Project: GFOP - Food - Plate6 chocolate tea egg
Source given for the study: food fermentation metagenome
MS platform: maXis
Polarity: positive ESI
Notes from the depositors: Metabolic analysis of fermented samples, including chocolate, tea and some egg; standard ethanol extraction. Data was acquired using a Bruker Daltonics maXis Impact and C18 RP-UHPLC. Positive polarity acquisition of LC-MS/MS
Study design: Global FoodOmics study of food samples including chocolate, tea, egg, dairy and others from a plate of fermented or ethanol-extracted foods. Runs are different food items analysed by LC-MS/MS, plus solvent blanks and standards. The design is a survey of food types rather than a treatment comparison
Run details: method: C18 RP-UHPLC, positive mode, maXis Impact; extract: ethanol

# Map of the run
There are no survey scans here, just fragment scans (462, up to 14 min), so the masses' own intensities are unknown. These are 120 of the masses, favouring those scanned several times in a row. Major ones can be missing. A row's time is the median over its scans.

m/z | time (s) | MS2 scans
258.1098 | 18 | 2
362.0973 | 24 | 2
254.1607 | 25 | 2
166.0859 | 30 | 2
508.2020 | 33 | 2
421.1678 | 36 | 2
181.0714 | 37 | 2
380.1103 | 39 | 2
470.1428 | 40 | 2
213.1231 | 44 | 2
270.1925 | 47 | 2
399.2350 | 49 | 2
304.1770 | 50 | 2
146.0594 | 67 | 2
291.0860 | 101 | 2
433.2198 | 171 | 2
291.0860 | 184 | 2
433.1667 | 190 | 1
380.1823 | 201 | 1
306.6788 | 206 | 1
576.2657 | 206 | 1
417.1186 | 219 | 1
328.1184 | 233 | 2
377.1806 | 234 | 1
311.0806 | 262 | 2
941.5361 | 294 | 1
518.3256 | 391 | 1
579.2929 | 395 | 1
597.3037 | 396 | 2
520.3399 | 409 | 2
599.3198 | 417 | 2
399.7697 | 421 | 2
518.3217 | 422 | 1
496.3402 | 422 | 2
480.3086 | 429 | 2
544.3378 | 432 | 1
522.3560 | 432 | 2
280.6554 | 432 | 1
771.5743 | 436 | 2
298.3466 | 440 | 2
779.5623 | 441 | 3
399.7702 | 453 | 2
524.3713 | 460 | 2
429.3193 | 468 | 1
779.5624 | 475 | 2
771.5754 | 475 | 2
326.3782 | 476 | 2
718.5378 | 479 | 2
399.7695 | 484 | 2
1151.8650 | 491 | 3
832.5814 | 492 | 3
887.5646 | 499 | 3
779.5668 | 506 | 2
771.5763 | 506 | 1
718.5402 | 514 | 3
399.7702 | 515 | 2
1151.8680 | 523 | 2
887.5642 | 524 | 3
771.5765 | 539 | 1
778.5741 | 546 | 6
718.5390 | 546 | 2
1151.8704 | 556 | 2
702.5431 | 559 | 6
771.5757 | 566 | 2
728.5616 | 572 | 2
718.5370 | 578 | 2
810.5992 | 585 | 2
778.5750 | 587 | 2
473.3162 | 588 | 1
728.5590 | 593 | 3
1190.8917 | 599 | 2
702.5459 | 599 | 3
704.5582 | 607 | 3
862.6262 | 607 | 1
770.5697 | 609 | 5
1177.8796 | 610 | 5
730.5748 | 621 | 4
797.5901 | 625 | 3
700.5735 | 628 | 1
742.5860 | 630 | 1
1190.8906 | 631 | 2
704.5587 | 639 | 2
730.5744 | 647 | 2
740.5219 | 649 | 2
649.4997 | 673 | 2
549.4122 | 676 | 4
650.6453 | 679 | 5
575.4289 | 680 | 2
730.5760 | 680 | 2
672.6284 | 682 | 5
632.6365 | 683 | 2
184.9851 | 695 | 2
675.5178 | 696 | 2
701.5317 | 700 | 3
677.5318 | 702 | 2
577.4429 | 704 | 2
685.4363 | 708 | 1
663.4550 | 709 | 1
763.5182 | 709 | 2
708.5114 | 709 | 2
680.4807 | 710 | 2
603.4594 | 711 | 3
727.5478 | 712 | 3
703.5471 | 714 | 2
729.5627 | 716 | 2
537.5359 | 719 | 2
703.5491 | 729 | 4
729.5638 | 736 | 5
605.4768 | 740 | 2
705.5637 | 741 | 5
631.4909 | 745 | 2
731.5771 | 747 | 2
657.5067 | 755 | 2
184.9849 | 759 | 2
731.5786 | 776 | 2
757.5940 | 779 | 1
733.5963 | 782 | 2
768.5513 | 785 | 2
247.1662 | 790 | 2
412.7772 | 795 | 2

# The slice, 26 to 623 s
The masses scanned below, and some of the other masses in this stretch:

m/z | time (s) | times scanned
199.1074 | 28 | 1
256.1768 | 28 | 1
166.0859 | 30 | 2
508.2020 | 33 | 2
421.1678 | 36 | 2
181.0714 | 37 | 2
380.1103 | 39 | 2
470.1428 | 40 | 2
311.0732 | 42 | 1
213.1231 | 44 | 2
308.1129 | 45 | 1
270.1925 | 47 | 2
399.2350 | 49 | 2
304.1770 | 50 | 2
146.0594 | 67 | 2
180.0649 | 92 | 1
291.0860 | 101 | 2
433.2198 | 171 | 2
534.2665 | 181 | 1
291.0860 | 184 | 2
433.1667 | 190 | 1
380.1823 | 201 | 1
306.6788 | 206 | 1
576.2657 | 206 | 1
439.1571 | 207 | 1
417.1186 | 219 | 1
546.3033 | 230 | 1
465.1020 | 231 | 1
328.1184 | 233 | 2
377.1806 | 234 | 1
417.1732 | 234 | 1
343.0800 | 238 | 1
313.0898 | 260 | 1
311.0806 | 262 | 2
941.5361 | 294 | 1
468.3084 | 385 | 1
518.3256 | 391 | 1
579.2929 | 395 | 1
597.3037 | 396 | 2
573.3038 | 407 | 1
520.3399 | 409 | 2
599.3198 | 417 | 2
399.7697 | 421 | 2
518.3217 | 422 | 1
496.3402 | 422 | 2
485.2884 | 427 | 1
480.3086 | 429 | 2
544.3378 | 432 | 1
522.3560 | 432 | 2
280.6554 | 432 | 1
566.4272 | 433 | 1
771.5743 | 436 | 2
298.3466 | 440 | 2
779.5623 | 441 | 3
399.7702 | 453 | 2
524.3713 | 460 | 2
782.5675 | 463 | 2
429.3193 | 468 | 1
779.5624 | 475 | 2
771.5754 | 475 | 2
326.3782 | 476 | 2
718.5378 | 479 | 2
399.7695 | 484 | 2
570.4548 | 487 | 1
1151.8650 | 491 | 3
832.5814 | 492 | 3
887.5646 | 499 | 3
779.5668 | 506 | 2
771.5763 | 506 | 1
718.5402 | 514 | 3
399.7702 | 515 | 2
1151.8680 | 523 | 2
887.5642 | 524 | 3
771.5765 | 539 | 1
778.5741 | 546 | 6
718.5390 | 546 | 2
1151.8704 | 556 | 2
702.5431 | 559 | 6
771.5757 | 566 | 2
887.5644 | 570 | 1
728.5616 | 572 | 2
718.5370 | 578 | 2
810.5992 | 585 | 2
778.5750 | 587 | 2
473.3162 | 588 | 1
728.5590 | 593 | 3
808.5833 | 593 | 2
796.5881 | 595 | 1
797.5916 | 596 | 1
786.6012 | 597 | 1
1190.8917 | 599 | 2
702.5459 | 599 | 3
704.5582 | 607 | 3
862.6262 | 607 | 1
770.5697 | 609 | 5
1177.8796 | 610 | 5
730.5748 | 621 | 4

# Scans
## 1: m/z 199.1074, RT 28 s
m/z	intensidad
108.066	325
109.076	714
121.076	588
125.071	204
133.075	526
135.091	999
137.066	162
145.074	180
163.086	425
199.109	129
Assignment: Likely formula C9H14N2O3 ([M+H]+, ion C9H15N2O3+). Confidence 1.00. Class: Diazines.
Fragment ions: 109.076 C6H9N2+ loss of C3H6O3 | 121.076 C7H9N2+ loss of C2H6O3 | 125.071 C6H9N2O+ loss of C3H6O2 | 133.075 C8H9N2+ | 135.091 C8H11N2+ loss of CH2O2 + H2O | 163.086 C9H11N2O+ loss of 2 H2O | 199.109 C9H15N2O3+ precursor
Structure candidates for C9H14N2O3 [M+H]+, most likely first: 0.36 2-Methyl-3-(2',3',4'-trihydroxybutyl)pyrazine, Cc1nccnc1CC(O)C(O)CO | 0.17 4-(6-methylpyrazin-2-yl)butane-1,2,3-triol, Cc1cncc(CC(O)C(O)CO)n1 | 0.47 other

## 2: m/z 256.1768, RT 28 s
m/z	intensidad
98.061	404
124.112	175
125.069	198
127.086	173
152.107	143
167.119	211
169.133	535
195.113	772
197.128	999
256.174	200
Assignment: Small ions: 169.133 C9H17N2O+.

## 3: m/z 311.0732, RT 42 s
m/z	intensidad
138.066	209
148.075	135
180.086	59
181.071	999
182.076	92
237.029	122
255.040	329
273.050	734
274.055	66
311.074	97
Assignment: The ion is C12H16NaO8+. This ion alone may not settle the call. Some main peaks are unassigned, so the spectrum may be mixed.

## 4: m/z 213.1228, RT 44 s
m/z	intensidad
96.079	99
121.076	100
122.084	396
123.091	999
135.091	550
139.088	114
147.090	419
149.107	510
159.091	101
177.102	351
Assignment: Likely formula C10H16N2O3 ([M+H]+, ion C10H17N2O3+). Confidence 0.99. Class: Diazines.
Fragment ions: 121.076 C7H9N2+ loss of C3H8O3 | 122.084 C7H10N2+• | 123.091 C7H11N2+ loss of C3H6O3 | 135.091 C8H11N2+ loss of C2H6O3 | 147.090 C9H11N2+ | 149.107 C9H13N2+ loss of CH2O2 + H2O | 159.091 C10H11N2+ loss of 3 H2O | 177.102 C10H13N2O+ loss of 2 H2O
Structure candidates for C10H16N2O3 [M+H]+, most likely first: 0.13 4-(5,6-dimethylpyrazin-2-yl)butane-1,2,3-triol, Cc1ncc(CC(O)C(O)CO)nc1C | 0.06 Cc1cnc(C)c(CC(O)C(O)CO)n1 (in silico) | 0.03 Cc1cnc(CC(O)C(O)CO)c(C)n1 (in silico) | 0.78 other

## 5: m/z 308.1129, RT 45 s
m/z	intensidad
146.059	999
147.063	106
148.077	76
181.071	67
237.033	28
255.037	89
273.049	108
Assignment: Likely formula C15H17NO6 ([M+H]+, ion C15H18NO6+). Confidence 0.91.
Fragment ions: 146.059 C9H8NO+ loss of C6H10O5 | 181.071 C6H13O6+ loss of C9H5N

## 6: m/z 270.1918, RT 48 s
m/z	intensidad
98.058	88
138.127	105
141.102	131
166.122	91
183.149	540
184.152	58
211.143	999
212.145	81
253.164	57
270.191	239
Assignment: Tentatively cyclo(L-Leu-Arg), CC(C)CC1NC(=O)C(CCCNC(=N)N)NC1=O or a related isomer (C12H23N5O2, [M+H]+). Confidence 0.51. Class: Carboxylic acids and derivatives.
Fragment ions: 138.127 C9H16N+ loss of C3H8N4O2 | 141.102 C7H13N2O+ loss of C5H11N3O | 166.122 C10H16NO+ loss of C2H8N4O | 183.149 C10H19N2O+ loss of C2H5N3O | 211.143 C11H19N2O2+ loss of CH5N3 | 253.164 C12H21N4O2+ loss of NH3 | 270.191 C12H24N5O2+ precursor
Structure candidates for C12H23N5O2 [M+H]+, most likely first: 0.36 cyclo(L-Leu-Arg), CC(C)CC1NC(=O)C(CCCNC(=N)N)NC1=O | 0.08 CCC(C)C1NC(=O)C(CCCNC(=N)N)NC1=O (in silico) | 0.56 other

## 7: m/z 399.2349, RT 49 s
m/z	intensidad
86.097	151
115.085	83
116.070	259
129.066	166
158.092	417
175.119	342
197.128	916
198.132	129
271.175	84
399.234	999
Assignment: Likely formula C17H30N6O5 ([M+H]+, ion C17H31N6O5+). Confidence 0.98. Class: Polypeptides.
Fragment ions: 86.097 C5H12N+ | 115.085 C5H11N2O+ | 116.070 C5H10NO2+ | 129.066 C5H9N2O2+ | 158.092 C6H12N3O2+ | 175.119 C6H15N4O2+ | 197.128 C10H17N2O2+ | 271.175 C12H23N4O3+ loss of C5H8N2O2 | 399.234 C17H31N6O5+ precursor
Structure candidates for C17H30N6O5 [M+H]+, most likely first: 0.45 CC(C)CC(NC(=O)C1CCC(=O)N1)C(=O)NC(CCCN=C(N)N)C(=O)O | 0.12 Pyroglutamylisoleucylarginine, CCC(C)C(NC(=O)C1CCC(=O)N1)C(=O)NC(CCCN=C(N)N)C(=O)O | 0.43 other

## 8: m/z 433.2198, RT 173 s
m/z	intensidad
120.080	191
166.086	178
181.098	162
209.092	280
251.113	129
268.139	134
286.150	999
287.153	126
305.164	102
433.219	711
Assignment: Likely formula C20H28N6O5 ([M+H]+, ion C20H29N6O5+). Confidence 0.97. Class: Polypeptides.
Fragment ions: 120.080 C8H10N+ | 166.086 C9H12NO2+ | 209.092 C10H13N2O3+ | 251.113 C11H15N4O3+ loss of C9H14N2O2 | 268.139 C11H18N5O3+ loss of C9H11NO2 | 286.150 C11H20N5O4+ loss of C9H9NO | 433.219 C20H29N6O5+ precursor
Structure candidates, most likely first: 0.14 N=C(N)NCCCC(NC(=O)C1CCC(=O)N1)C(=O)NC(Cc1ccccc1)C(=O)O as [M+H]+ (in silico) | 0.04 Glu-Arg-Phe, NC(N)=NCCCC(NC(=O)C(N)CCC(=O)O)C(=O)NC(Cc1ccccc1)C(=O)O as [M+H-H2O]+ | 0.82 other

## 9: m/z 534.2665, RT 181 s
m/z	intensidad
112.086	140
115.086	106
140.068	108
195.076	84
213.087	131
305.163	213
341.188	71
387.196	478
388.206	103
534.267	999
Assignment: Likely formula C24H35N7O7 ([M+H]+, ion C24H36N7O7+). Confidence 0.91.
Fragment ions: 112.086 C5H10N3+ | 115.086 C5H11N2O+ | 195.076 C9H11N2O3+ | 305.163 C20H21N2O+ | 387.196 C15H27N6O6+ loss of C9H9NO | 534.267 C24H36N7O7+ precursor
Structure candidates for C24H35N7O7 [M+H]+, most likely first: 0.17 CC(O)C(NC(=O)C1CCC(=O)N1)C(=O)NC(CCCNC(=N)N)C(=O)NC(Cc1ccccc1)C(=O)O (in silico) | 0.83 other

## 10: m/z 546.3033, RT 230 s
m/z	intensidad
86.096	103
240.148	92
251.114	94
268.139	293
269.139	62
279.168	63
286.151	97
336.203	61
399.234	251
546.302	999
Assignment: Likely formula C26H39N7O6 ([M+H]+, ion C26H40N7O6+). Confidence 0.97.
Fragment ions: 86.096 C5H12N+ | 240.148 C15H18N3+ | 268.139 C11H18N5O3+ | 279.168 C15H23N2O3+ | 399.234 C17H31N6O5+ loss of C9H9NO | 546.302 C26H40N7O6+ precursor
Structure candidates for C26H39N7O6 [M+H]+, most likely first: 0.09 CC(C)CC(NC(=O)C(CCCNC(=N)N)NC(=O)C1CCC(=O)N1)C(=O)NC(Cc1ccccc1)C(=O)O (in silico) | 0.08 CCC(C)C(NC(=O)C(CCCNC(=N)N)NC(=O)C1CCC(=O)N1)C(=O)NC(Cc1ccccc1)C(=O)O (in silico) | 0.83 other

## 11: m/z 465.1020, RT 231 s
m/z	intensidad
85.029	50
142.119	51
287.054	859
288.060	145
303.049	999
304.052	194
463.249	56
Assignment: The ion is C21H21O12+. Confidence 1.00.
Fragment ions: 287.054 C15H11O6+ loss of C6H10O6 | 303.049 C15H11O7+ loss of C6H10O5

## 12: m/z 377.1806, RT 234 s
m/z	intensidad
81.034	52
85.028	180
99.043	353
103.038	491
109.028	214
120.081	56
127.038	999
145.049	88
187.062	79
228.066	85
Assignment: The ion is C17H29O9+. Confidence 0.93.
Fragment ions: 85.028 C4H5O2+ | 99.043 C5H7O2+ | 103.038 C4H7O3+ | 109.028 C6H5O2+ | 127.038 C6H7O3+ | 145.049 C6H9O4+
Structure candidates for C17H30O10 [M+H-H2O]+, most likely first: 0.11 CCCC(C)OC1OC(COC(=O)CC(C)(O)CC(=O)O)C(O)C(O)C1O | 0.89 other

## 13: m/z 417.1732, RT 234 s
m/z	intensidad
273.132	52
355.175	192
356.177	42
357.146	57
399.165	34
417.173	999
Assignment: Formula only (level 4): C21H22F2N4O3, [M+H]+.
Fragment ions: 273.132 C14H17N4O2+ loss of C7H6F2O | 355.175 C19H23N4O3+ loss of C2F2 | 357.146 C19H20FN3O3+• | 417.173 C21H23F2N4O3+ precursor

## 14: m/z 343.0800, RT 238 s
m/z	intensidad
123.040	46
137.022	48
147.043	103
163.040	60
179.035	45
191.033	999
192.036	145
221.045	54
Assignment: Likely formula C18H14O7 ([M+H]+, ion C18H15O7+). Confidence 1.00. Class: Flavonoids.
Fragment ions: 137.022 C7H5O3+ | 147.043 C9H7O2+ loss of C9H8O5 | 191.033 C10H7O4+ loss of C8H8O3
Structure candidates for C18H14O7 [M+H]+, most likely first: 0.14 O=c1ccc2c(O)cc3c(c2o1)CC(O)C(c1ccc(O)c(O)c1)O3 | 0.10 Phyllocoumarin, O=c1ccc2c3c(c(O)cc2o1)CC(O)C(c1ccc(O)c(O)c1)O3 | 0.76 other

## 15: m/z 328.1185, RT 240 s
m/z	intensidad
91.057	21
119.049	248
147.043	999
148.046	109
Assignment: Level 2: N-Coumaroyltyrosine | C18H17NO5 | [M+H]+ | c1cc(O)ccc1C=CC(O)=NC(Cc1ccc(O)cc1)C(=O)O The spectrum does not separate it from O=C(CCc1ccc(O)cc1)N=C(Cc1ccc(O)cc1)C(=O)O.
Fragment ions: 119.049 C8H7O+ | 147.043 C9H7O2+ loss of C9H11NO3

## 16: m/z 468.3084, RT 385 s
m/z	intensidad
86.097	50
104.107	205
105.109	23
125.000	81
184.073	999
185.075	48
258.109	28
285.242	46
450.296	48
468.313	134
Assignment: Fragments are those of a lysophosphatidylcholine. Mass fits LPC 14:0, C22H46NO7P, as [M+H]+.
Fragment ions: 104.107 C5H14NO+ | 125.000 C2H6O4P+ | 285.242 C17H33O3+ loss of C5H14NO4P | 450.296 C22H45NO6P+ loss of H2O

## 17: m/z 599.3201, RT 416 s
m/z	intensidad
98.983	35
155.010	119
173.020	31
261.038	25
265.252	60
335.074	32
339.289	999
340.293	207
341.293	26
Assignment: Likely formula C27H51O12P ([M+H]+, ion C27H52O12P+). Confidence 0.99. Class: Glycerophospholipids.
Fragment ions: 155.010 C3H8O5P+ | 265.252 C18H33O+ | 339.289 C21H39O3+

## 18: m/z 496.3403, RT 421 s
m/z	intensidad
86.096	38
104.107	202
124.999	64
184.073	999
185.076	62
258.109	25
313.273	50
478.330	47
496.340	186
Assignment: Lipid: LPC 16:0 (C24H50NO7P, [M+H]+). Branching and the place of the chain on the backbone are not determined.
Fragment ions: 104.107 C5H14NO+ | 124.999 C2H6O4P+ | 313.273 C19H37O3+ loss of C5H14NO4P | 478.330 C24H49NO6P+ loss of H2O | 496.340 C24H51NO7P+ precursor

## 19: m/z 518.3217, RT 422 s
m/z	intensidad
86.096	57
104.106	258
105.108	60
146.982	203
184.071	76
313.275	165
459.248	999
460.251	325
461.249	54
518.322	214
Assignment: Appears at about the same time as scan 18, and the two masses fit one molecule, C24H50NO7P, as [M+H]+ there and [M+Na]+ here. [M+Na]+ of LPC 16:0, C24H50NO7P. Confidence 0.96.
Fragment ions: 86.096 C5H12N+ | 104.106 C5H14NO+ | 146.982 C2H5NaO4P+ | 313.275 C22H35N+• | 459.248 C21H41NaO7P+ loss of C3H9N | 518.322 C24H50NNaO7P+ precursor

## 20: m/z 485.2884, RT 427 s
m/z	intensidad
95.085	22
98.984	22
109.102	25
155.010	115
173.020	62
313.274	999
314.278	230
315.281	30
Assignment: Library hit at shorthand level: LPG 16:0 | C22H45O9P | [M+H]+. Belongs to lysophosphatidylglycerol.
Fragment ions: 155.010 C3H8O5P+ | 173.020 C3H10O6P+ | 313.274 C19H37O3+ loss of C3H9O6P

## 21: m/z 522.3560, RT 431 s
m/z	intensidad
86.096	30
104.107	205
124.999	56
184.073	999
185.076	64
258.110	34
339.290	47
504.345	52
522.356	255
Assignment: Lipid: LPC 18:1 (C26H52NO7P, [M+H]+). The chain is known only by its carbons and double bonds.
Fragment ions: 104.107 C5H14NO+ | 124.999 C2H6O4P+ | 339.290 C21H39O3+ loss of C5H14NO4P | 504.345 C26H51NO6P+ loss of H2O | 522.356 C26H53NO7P+ precursor

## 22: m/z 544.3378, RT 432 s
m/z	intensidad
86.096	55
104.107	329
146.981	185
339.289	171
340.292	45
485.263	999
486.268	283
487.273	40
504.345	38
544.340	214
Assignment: Elutes with scan 21, and together they fit one molecule, C26H52NO7P, as [M+H]+ there and [M+Na]+ here. Level 3: C26H52NO7P | [M+Na]+ | LPC 18:1 or isomer. Double-bond position and branching are not determined.
Fragment ions: 86.096 C5H12N+ | 104.107 C5H14NO+ | 146.981 C2H5NaO4P+ | 339.289 C21H39O3+ | 485.263 C23H43NaO7P+ loss of C3H9N | 544.340 C26H52NNaO7P+ precursor

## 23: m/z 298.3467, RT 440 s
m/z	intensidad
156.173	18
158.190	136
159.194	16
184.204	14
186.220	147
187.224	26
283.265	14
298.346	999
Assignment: The ion is C20H44N+. Confidence 1.00. Class: Organonitrogen compounds.
Fragment ions: 156.173 C10H22N+ loss of C10H22 | 158.190 C10H24N+ loss of C10H20 | 186.220 C12H28N+ loss of C8H16 | 298.346 C20H44N+ precursor

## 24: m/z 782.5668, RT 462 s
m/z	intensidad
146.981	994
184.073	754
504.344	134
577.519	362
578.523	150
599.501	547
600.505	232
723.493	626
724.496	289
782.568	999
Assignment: [M+Na]+ of PC 34:1, C42H82NO8P. Confidence 0.92.
Fragment ions: 146.981 C2H5NaO4P+ | 504.344 C26H51NO6P+ | 723.493 C39H73NaO8P+ loss of C3H9N | 782.568 C42H82NNaO8P+ precursor

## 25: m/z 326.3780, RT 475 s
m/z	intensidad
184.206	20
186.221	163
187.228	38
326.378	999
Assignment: [M]+ of C22H48N: Didecyl-dimethylammonium, CCCCCCCCCC[N+](C)(C)CCCCCCCCCC, or an isomer much like it. Confidence 0.96. Class: Organonitrogen compounds.
Fragment ions: 184.206 C12H26N+ loss of C10H22 | 186.221 C12H28N+ loss of C10H20 | 326.378 C22H48N+ precursor

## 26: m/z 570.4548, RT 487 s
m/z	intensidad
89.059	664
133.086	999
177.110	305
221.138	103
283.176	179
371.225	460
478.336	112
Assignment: Likely formula C29H60O9 ([M+NH4]+, ion C29H64NO9+). Confidence 0.94. Class: Organooxygen compounds.
Fragment ions: 89.059 C4H9O2+ | 133.086 C6H13O3+ | 221.138 C10H21O5+ | 283.176 C15H25NO4+• | 371.225 C16H35O9+ loss of C13H29N
Structure candidates for C29H60O9 [M+NH4]+, most likely first: 0.26 CCCCCCCCCCCC(C)OCCOCCOCCOCCOCCOCCOCCOCCO | 0.14 CCCCCCCCCCCCCOCCOCCOCCOCCOCCOCCOCCOCCO | 0.04 CCCCCCCCCCC(CC)OCCOCCOCCOCCOCCOCCOCCOCCO (in silico) | 0.03 CCCCCCC(CCCCCC)OCCOCCOCCOCCOCCOCCOCCOCCO (in silico) | 0.53 other

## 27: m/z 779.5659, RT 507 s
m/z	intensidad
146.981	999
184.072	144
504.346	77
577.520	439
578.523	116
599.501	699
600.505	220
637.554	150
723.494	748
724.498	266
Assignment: Losses from the precursor: C6H12O6 to 599.501.

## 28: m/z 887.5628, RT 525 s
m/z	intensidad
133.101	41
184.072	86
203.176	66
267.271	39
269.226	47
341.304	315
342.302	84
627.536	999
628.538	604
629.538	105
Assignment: The ion is C47H84O13P+.

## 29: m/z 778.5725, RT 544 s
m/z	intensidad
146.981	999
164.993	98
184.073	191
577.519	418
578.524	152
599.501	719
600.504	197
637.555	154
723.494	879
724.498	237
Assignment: Ion formula probably C45H81NO7P+. The call may need more than this one scan.

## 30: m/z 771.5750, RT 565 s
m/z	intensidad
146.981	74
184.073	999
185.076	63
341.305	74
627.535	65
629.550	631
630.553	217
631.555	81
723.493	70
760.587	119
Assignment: Ion formula probably C43H81NO8P+. The selected precursor is its M+1 isotope peak. Confidence 0.79.

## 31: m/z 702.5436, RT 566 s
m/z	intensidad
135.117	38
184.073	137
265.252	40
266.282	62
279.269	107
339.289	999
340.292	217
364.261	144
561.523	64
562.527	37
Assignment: The ion is C39H77NO7P+. Confidence 1.00. Class: Glycerophospholipids.
Fragment ions: 265.252 C18H33O+ | 266.282 C18H36N+ | 339.289 C21H39O3+ | 561.523 C37H69O3+ loss of C2H8NO4P

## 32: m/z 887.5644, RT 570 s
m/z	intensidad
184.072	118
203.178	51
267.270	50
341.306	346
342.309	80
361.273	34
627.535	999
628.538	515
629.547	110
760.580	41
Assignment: Likely formula C47H83O13P ([M+H]+, ion C47H84O13P+). Confidence 0.99. Class: Glycerophospholipids.
Fragment ions: 203.178 C15H23+ | 627.535 C41H71O4+ | 628.538 C41H72O4+• | 629.547 C41H73O4+

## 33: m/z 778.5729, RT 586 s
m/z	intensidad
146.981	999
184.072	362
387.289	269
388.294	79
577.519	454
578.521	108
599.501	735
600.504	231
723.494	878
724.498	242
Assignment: Ion formula probably C45H81NO7P+. A better scan would help confirm this.

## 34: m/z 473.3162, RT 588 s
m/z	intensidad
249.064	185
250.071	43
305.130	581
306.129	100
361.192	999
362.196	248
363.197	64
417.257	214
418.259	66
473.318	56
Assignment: Likely formula C29H45O3P ([M+H]+, ion C29H46O3P+). Confidence 0.94.
Fragment ions: 305.130 C17H22O3P+ loss of C12H24 | 361.192 C21H30O3P+ loss of C8H16 | 473.318 C29H46O3P+ precursor
Structure candidates for C29H45O3P [M+H]+, most likely first: 0.25 CC(C)(C)c1ccc(OP(C)(=O)Oc2ccc(C(C)(C)C)cc2C(C)(C)C)c(C(C)(C)C)c1 | 0.14 bis(2,4-ditert-butylphenyl) methyl phosphite, COP(Oc1ccc(C(C)(C)C)cc1C(C)(C)C)Oc1ccc(C(C)(C)C)cc1C(C)(C)C | 0.11 Cc1cc(C(C)(C)C)c(OP(O)Oc2ccc(C(C)(C)C)cc2C(C)(C)C)c(C(C)(C)C)c1 | 0.50 other

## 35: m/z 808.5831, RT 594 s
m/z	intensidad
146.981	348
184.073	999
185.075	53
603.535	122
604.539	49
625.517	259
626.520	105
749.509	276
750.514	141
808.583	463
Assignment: The ion is C44H84NNaO8P+. Confidence 0.95. Class: Glycerophospholipids. This ion alone may not settle the call.
Fragment ions: 146.981 C2H5NaO4P+ | 749.509 C41H75NaO8P+ loss of C3H9N | 750.514 C41H76NaO8P+• | 808.583 C44H84NNaO8P+ precursor

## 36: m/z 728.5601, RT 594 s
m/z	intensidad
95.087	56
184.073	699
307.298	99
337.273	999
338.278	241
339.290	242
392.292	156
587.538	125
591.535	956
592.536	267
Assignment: The ion is C41H79NO7P+. Confidence 1.00.
Fragment ions: 307.298 C21H39O+ | 337.273 C21H37O3+ | 339.290 C24H37N+• | 587.538 C39H71O3+ loss of C2H8NO4P | 591.535 C38H71O4+ loss of C3H8NO3P

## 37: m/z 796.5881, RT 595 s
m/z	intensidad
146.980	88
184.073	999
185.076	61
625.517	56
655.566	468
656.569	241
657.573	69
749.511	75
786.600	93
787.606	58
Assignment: The ion is C45H83NO8P+. Confidence 1.00. Class: Glycerophospholipids.
Fragment ions: 655.566 C43H75O4+ loss of C2H8NO4P | 656.569 C39H79NO4P+ loss of C6H4O4

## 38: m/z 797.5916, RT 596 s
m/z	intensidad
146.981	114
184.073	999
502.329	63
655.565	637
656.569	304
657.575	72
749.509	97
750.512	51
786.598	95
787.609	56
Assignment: Ion formula probably C45H83NO8P+. Confidence 0.90. Class: Glycerophospholipids. The selected precursor is its M+1 isotope peak.

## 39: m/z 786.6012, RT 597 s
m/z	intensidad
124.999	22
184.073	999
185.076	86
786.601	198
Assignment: Lipid: PC 36:2 (C44H84NO8P, [M+H]+).

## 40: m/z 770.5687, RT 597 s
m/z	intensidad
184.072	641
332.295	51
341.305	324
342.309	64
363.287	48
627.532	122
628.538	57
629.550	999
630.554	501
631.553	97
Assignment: The ion is C43H81NO8P+. Confidence 1.00. Class: Glycerophospholipids.
Fragment ions: 341.305 C21H41O3+ | 363.287 C23H39O3+ | 627.532 C41H71O4+ | 629.550 C41H73O4+ loss of C2H8NO4P | 630.554 C37H77NO4P+ loss of C6H4O4

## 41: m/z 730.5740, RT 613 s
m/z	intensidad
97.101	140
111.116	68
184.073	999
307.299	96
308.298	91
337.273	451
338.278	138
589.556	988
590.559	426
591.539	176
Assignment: The ion is C41H81NO7P+. Confidence 0.99. Class: Glycerophospholipids.
Fragment ions: 97.101 C7H13+ | 111.116 C8H15+ | 307.299 C21H39O+ | 337.273 C21H37O3+ | 589.556 C39H73O3+ loss of C2H8NO4P

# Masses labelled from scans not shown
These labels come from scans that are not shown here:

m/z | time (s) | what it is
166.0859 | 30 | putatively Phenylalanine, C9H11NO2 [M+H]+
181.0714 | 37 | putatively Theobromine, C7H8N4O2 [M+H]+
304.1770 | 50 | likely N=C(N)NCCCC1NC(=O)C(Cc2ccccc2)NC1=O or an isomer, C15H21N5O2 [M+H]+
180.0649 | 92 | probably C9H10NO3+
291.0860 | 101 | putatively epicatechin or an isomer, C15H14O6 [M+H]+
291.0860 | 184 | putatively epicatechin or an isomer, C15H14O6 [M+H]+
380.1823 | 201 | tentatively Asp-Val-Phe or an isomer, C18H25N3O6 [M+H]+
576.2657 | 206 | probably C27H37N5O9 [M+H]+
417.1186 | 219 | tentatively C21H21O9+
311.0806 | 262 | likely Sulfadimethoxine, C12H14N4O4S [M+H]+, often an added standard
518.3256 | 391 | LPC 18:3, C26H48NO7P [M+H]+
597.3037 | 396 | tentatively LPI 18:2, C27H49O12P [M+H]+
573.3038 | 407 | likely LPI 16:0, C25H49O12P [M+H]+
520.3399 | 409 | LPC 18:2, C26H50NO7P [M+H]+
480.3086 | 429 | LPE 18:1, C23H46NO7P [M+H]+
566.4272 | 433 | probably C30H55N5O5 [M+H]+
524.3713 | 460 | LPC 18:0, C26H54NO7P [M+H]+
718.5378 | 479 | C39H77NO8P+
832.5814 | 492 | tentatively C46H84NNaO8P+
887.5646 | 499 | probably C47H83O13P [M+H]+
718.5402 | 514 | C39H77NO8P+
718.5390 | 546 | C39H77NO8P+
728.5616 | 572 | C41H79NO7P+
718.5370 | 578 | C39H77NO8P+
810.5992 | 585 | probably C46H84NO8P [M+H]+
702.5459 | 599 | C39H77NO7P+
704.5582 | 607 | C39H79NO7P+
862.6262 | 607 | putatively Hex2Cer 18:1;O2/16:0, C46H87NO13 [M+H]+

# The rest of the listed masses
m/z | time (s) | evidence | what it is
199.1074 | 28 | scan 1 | probably C9H14N2O3 [M+H]+
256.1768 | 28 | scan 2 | unknown
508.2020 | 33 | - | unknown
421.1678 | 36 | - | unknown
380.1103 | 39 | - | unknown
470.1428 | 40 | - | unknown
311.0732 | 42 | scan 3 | probably C12H16NaO8+ (the spectrum may be mixed)
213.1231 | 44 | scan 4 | probably C10H16N2O3 [M+H]+
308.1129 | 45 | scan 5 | probably C15H17NO6 [M+H]+
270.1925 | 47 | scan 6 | tentatively cyclo(L-Leu-Arg) or an isomer, C12H23N5O2 [M+H]+
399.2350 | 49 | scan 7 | probably C17H30N6O5 [M+H]+
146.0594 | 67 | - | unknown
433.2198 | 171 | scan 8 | probably C20H28N6O5 [M+H]+
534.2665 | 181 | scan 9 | probably C24H35N7O7 [M+H]+
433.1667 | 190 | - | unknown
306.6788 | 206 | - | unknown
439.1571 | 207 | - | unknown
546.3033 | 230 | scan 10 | probably C26H39N7O6 [M+H]+
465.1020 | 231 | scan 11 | C21H21O12+
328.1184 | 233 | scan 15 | putatively N-Coumaroyltyrosine or an isomer, C18H17NO5 [M+H]+
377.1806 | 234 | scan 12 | C17H29O9+
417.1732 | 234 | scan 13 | probably C21H22F2N4O3 [M+H]+
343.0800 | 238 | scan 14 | probably C18H14O7 [M+H]+
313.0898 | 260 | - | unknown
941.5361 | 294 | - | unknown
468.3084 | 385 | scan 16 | LPC 14:0, C22H46NO7P [M+H]+
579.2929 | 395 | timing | probably [M+H-H2O]+ of the molecule that gives 597.3037 (tentatively LPI 18:2)
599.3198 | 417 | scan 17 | probably C27H51O12P [M+H]+
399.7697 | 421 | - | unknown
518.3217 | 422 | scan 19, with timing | probably [M+Na]+ of the molecule that gives 496.3402 (LPC 16:0)
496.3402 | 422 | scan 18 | LPC 16:0, C24H50NO7P [M+H]+
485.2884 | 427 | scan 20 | putatively LPG 16:0, C22H45O9P [M+H]+
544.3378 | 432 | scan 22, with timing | probably [M+Na]+ of the molecule that gives 522.3560 (LPC 18:1)
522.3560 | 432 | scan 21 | LPC 18:1, C26H52NO7P [M+H]+
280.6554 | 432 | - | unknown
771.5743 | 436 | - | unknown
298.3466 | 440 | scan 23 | C20H44N+
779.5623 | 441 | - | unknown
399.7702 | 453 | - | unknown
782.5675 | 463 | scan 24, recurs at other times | PC 34:1, C42H82NO8P [M+Na]+ (perhaps background, or a peak's tail)
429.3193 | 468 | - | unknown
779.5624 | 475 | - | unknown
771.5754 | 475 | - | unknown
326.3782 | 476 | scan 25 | Didecyl-dimethylammonium or an isomer, C22H48N [M]+, usually a lab contaminant
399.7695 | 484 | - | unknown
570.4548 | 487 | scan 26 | probably C29H60O9 [M+NH4]+
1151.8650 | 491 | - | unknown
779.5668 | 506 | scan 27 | unknown
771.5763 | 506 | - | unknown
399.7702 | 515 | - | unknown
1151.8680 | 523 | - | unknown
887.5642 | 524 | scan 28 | probably C47H84O13P+
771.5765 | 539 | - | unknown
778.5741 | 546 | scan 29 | tentatively C45H81NO7P+
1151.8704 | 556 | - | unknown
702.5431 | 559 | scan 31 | C39H77NO7P+
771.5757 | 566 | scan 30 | perhaps an isotope peak of C43H81NO8P+
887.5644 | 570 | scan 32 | probably C47H83O13P [M+H]+
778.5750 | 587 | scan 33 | tentatively C45H81NO7P+
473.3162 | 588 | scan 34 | probably C29H45O3P [M+H]+
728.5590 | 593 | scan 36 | C41H79NO7P+
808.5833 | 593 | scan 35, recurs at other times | probably C44H84NNaO8P+ (perhaps background, or a peak's tail)
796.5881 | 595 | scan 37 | C45H83NO8P+
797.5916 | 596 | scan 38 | perhaps an isotope peak of C45H83NO8P+
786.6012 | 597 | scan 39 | PC 36:2, C44H84NO8P [M+H]+
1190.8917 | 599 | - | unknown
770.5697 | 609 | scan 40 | C43H81NO8P+
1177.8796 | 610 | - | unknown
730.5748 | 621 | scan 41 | C41H81NO7P+

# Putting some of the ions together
- At 396 s, 2 masses probably come from one molecule, tentatively LPI 18:2 (C27H49O12P): 597.3037 [M+H]+ and 579.2929 [M+H-H2O]+.
- At 422 s, 2 masses probably come from one molecule, LPC 16:0 (C24H50NO7P): 496.3402 [M+H]+ and 518.3217 [M+Na]+.
- At 432 s, 2 masses probably come from one molecule, LPC 18:1 (C26H52NO7P): 522.3560 [M+H]+ and 544.3378 [M+Na]+.